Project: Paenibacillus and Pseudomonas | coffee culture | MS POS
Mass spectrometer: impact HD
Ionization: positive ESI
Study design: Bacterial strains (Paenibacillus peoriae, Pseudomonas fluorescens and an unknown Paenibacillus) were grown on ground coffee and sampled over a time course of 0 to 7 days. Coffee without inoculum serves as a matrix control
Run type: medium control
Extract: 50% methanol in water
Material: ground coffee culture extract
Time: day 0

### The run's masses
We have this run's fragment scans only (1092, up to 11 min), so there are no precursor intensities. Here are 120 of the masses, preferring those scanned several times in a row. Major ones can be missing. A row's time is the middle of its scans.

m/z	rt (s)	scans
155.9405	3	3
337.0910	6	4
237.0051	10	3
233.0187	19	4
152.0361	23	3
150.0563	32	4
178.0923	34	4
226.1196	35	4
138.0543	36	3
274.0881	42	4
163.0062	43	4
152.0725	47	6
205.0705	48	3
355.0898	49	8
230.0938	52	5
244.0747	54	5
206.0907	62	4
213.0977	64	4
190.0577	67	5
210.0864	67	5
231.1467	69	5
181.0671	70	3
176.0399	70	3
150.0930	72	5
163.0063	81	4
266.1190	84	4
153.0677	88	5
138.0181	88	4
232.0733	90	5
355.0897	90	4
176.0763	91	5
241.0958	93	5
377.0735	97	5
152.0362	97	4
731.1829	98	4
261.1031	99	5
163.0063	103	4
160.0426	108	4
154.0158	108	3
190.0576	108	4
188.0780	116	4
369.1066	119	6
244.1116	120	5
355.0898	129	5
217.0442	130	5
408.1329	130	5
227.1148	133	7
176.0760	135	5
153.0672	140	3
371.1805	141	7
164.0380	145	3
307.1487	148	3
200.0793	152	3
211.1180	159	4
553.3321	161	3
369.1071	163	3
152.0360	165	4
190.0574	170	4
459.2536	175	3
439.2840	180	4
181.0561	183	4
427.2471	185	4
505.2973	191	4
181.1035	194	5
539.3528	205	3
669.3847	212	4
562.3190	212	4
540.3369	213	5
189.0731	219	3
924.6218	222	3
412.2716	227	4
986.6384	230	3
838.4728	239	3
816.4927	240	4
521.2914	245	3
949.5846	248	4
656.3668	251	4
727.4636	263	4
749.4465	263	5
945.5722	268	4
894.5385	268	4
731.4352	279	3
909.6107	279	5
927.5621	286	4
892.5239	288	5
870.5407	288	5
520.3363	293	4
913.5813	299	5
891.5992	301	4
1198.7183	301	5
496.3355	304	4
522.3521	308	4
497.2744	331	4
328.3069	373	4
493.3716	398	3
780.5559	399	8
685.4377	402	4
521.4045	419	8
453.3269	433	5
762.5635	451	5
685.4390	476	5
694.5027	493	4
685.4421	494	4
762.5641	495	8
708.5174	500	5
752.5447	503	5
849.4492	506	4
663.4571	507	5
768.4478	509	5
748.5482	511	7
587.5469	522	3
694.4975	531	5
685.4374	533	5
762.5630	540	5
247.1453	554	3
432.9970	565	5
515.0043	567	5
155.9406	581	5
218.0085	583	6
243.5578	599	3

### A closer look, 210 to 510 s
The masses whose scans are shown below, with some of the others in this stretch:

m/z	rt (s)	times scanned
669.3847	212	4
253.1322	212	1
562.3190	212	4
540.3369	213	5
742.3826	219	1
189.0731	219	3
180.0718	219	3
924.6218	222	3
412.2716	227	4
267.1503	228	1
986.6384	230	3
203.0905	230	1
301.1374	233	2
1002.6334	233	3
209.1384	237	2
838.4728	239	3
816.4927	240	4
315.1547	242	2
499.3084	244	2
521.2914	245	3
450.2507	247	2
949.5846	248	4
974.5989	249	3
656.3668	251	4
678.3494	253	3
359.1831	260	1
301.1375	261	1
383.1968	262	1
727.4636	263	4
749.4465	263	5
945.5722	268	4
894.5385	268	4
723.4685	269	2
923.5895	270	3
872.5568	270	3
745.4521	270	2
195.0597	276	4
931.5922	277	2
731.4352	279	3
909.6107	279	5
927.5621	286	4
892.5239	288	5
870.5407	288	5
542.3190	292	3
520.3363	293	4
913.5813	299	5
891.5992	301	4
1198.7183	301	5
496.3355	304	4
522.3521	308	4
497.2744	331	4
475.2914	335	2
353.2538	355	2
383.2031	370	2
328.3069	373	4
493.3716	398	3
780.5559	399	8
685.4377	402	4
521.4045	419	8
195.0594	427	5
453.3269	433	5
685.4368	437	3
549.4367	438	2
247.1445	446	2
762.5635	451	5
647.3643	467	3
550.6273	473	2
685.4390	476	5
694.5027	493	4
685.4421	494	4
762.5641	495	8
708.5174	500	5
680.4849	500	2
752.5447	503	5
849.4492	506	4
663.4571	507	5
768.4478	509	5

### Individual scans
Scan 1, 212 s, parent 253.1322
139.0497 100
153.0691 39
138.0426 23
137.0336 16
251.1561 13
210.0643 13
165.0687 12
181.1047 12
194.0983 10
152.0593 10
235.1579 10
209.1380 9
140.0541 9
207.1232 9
Formula: undetermined. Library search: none.

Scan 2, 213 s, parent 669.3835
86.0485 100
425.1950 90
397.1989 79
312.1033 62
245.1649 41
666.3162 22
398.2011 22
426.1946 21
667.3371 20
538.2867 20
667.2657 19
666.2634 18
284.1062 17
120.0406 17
Formula: undetermined. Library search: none.

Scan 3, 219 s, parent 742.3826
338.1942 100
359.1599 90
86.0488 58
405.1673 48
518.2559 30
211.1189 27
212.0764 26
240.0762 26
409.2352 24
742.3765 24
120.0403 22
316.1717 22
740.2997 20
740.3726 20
Formula: undetermined. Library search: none.

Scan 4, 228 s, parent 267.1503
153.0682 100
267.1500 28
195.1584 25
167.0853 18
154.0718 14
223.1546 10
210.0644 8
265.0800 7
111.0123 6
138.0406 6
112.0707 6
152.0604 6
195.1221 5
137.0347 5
Tentative composition C17H19N2O+. Some main peaks are unassigned, so the spectrum may be mixed.

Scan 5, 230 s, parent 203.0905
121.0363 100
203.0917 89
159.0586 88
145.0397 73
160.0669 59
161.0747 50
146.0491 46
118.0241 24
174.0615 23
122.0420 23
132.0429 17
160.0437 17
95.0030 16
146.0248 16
Formula: undetermined. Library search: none.

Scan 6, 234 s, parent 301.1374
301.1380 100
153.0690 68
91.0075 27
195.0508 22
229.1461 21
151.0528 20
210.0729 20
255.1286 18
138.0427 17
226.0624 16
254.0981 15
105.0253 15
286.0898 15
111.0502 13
Losses from the precursor: C3H9NO2 to 210.0729. Formula: undetermined. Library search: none.

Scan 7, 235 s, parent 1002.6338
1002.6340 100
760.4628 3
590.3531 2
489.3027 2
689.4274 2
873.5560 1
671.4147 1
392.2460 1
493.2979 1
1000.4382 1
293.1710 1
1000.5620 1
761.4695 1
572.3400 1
Formula: undetermined. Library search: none.

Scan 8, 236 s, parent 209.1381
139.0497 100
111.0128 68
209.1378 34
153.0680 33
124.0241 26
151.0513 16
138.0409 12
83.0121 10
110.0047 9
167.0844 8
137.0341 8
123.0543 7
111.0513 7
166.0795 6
Formula: undetermined. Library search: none.

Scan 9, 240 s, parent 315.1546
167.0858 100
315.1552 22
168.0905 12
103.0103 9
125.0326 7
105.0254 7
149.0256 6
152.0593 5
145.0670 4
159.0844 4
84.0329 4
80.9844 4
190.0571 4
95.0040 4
Tentative composition C18H23N2OS+. Confidence 0.59. Class: Benzene and substituted derivatives.
Peak assignments:
  145.0670 C7H13OS+
  159.0844 C8H15OS+
  167.0858 C13H11+
  315.1552 C18H23N2OS+ (precursor)

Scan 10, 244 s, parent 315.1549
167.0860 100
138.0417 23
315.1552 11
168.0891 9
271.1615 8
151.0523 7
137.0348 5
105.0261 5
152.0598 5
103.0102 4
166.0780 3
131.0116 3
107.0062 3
Formula candidates: C14H23N2O6+, score 0.36. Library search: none.

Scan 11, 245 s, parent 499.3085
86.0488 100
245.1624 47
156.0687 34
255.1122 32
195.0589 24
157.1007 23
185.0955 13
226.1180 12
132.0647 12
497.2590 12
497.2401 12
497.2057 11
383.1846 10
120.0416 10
Low-mass fragments fit 157.1007 C12H13+, 132.0647 C5H10NO3+. Formula: undetermined. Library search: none.

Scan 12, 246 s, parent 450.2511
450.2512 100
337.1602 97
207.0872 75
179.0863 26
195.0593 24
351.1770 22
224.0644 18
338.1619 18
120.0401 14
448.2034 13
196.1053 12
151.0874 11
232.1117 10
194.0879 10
Tentative composition C25H32N5O3+.

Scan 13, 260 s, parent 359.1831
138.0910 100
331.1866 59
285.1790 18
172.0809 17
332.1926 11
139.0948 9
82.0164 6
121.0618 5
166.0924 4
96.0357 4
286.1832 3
Losses from the precursor: CO to 331.1866. Formula: undetermined. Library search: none.

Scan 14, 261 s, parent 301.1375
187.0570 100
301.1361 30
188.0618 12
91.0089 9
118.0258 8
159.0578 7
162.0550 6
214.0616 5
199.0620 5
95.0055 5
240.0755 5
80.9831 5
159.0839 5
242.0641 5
Formula candidates: C17H21N2OS+, score 0.28. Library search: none.

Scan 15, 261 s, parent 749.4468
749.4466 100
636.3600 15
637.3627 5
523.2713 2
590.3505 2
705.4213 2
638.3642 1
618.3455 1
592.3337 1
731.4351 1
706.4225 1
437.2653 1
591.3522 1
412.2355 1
Formula: undetermined. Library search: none.

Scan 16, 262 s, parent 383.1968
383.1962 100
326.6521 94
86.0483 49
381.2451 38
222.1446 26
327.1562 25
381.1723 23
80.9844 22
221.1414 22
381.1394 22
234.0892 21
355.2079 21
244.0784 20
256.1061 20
Losses from the precursor: C6H10O5 to 221.1414. Formula: undetermined. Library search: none.

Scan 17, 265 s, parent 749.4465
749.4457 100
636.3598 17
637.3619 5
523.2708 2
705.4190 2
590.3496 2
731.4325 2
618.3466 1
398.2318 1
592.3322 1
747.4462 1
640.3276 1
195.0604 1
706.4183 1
Formula candidates: C47H56F3N4O+, score 0.42. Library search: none.

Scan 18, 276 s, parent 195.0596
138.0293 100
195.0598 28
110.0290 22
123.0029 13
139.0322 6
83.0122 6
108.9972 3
Formula: undetermined. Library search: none.

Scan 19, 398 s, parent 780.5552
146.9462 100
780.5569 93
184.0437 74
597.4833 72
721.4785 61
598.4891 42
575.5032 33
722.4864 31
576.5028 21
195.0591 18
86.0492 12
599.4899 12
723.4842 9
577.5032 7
Tentative composition C42H80NNaO8P+. Confidence 0.59. Class: Glycerophospholipids.
Peak assignments:
  146.9462 CHNaO5P+
  721.4785 C39H71NaO8P+
  722.4864 C39H72NaO8P+•

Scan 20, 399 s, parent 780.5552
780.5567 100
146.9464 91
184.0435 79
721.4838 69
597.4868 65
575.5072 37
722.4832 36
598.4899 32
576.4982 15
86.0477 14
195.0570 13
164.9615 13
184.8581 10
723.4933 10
Tentative composition C42H80NNaO8P+. Confidence 0.59. Class: Glycerophospholipids.
Peak assignments:
  146.9464 CHNaO5P+
  722.4832 C39H72NaO8P+•
  723.4933 C39H73NaO8P+
  780.5567 C42H80NNaO8P+ (precursor)

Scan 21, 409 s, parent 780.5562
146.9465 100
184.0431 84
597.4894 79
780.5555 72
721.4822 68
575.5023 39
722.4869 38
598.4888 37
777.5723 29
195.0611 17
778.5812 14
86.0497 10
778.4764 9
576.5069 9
Tentative composition C42H80NNaO8P+. Confidence 0.59. Class: Glycerophospholipids.
Peak assignments:
  721.4822 C39H71NaO8P+
  722.4869 C39H72NaO8P+•
  780.5555 C42H80NNaO8P+ (precursor)

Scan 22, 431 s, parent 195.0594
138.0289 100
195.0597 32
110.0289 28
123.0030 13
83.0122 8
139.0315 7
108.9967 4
Formula: undetermined. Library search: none.

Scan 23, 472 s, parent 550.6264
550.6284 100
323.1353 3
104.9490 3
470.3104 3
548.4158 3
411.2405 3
Reads as inorganic or metal-containing ion. A better scan would help confirm this. Confidence 0.75.

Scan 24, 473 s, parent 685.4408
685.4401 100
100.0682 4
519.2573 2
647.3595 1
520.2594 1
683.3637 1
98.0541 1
Tentative composition C42H63NaO4P+. Another ion of the same compound would help confirm this.

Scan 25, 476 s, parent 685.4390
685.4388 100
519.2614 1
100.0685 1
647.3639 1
Tentative composition C42H63NaO4P+. Another ion of the same compound would help confirm this.

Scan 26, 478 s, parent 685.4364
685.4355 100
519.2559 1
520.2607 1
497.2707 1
Tentative composition C42H63NaO4P+. Another ion of the same compound would help confirm this.

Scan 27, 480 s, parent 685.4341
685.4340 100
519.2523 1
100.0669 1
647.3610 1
Tentative composition C42H63NaO4P+. Another ion of the same compound would help confirm this.

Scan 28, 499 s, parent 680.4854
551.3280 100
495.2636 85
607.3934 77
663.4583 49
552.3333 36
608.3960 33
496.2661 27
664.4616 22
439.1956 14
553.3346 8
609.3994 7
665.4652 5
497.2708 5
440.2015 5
Tentatively Tris(2,4-di-tert-butylphenyl)phosphate, CC(C)(C)c1ccc(OP(=O)(Oc2ccc(C(C)(C)C)cc2C(C)(C)C)Oc2ccc(C(C)(C)C)cc2C(C)(C)C)c(C(C)(C)C)c1 (C42H63O4P, [M+NH4]+). Confidence 0.69. Class: Organic phosphoric acids and derivatives.
Ranked candidates for C42H63O4P [M+NH4]+:
  Tris(2,4-di-tert-butylphenyl)phosphate, CC(C)(C)c1ccc(OP(=O)(Oc2ccc(C(C)(C)C)cc2C(C)(C)C)Oc2ccc(C(C)(C)C)cc2C(C)(C)C)c(C(C)(C)C)c1, p=0.69
  none of these, p=0.31
Peak assignments:
  495.2636 C30H40O4P+
  551.3280 C34H48O4P+
  607.3934 C38H56O4P+
  663.4583 C42H64O4P+

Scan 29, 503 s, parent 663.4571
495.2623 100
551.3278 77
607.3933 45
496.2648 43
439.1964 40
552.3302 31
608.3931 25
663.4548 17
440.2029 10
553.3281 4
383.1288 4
Likely Tris(2,4-di-tert-butylphenyl)phosphate, CC(C)(C)c1ccc(OP(=O)(Oc2ccc(C(C)(C)C)cc2C(C)(C)C)Oc2ccc(C(C)(C)C)cc2C(C)(C)C)c(C(C)(C)C)c1 (C42H63O4P, [M+H]+). Confidence 0.84. Class: Organic phosphoric acids and derivatives.
Ranked candidates for C42H63O4P [M+H]+:
  Tris(2,4-di-tert-butylphenyl)phosphate, CC(C)(C)c1ccc(OP(=O)(Oc2ccc(C(C)(C)C)cc2C(C)(C)C)Oc2ccc(C(C)(C)C)cc2C(C)(C)C)c(C(C)(C)C)c1, p=0.84
  none of these, p=0.16
Peak assignments:
  495.2623 C30H40O4P+
  551.3278 C34H48O4P+
  607.3933 C38H56O4P+
  663.4548 C42H64O4P+ (precursor)

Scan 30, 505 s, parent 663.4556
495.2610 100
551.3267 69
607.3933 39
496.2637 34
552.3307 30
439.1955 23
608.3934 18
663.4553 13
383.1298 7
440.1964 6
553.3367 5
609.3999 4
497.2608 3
Tentative composition C42H64O4P+. Another ion of the same compound would help confirm this.

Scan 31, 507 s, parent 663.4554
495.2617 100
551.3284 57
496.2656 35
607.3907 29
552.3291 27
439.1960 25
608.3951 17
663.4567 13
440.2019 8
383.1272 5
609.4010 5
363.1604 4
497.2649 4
Tentative composition C42H64O4P+. Another ion of the same compound would help confirm this.

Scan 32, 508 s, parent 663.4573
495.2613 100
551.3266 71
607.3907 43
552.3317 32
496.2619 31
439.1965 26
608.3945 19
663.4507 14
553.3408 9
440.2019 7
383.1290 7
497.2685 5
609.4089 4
Tentative composition C42H64O4P+. Another ion of the same compound would help confirm this.

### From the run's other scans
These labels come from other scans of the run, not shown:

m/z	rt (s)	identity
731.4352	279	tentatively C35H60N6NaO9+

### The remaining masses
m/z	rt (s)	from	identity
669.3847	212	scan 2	unknown
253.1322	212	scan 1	unknown
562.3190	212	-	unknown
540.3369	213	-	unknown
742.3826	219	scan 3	unknown
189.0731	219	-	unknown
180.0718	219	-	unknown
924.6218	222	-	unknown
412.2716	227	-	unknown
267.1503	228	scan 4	tentatively C17H19N2O+ (the spectrum may be mixed)
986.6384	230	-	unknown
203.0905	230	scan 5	unknown
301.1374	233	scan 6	unknown
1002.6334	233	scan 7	unknown
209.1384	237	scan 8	unknown
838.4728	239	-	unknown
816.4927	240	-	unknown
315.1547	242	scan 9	tentatively C18H23N2OS+
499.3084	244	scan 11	unknown
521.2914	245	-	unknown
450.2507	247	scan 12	tentatively C25H32N5O3+
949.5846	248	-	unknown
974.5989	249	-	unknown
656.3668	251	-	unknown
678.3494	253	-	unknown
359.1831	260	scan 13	unknown
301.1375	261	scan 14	unknown
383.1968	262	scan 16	unknown
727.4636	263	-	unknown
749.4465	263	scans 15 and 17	unknown
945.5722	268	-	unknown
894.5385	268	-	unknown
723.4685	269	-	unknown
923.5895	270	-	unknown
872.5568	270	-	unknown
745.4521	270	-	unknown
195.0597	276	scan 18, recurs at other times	unknown (perhaps background, or a peak's tail)
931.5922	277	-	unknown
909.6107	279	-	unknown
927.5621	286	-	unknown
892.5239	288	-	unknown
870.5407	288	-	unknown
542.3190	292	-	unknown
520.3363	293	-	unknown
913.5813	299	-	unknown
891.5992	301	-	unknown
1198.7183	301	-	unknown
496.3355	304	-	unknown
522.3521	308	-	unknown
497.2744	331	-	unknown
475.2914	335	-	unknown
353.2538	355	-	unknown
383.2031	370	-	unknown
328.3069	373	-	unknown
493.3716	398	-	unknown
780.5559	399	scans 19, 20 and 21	tentatively C42H80NNaO8P+
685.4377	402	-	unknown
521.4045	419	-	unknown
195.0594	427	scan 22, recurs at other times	unknown (perhaps background, or a peak's tail)
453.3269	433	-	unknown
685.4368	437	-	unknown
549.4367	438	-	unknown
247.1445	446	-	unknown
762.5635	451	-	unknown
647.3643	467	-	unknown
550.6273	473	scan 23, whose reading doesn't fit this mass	unknown
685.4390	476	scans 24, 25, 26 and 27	tentatively C42H63NaO4P+
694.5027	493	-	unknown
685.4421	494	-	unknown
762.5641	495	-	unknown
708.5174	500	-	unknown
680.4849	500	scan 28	tentatively Tris(2,4-di-tert-butylphenyl)phosphate, C42H63O4P [M+NH4]+, usually a lab contaminant
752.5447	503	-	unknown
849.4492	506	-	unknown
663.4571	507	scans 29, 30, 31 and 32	likely Tris(2,4-di-tert-butylphenyl)phosphate, C42H63O4P [M+H]+, usually a lab contaminant
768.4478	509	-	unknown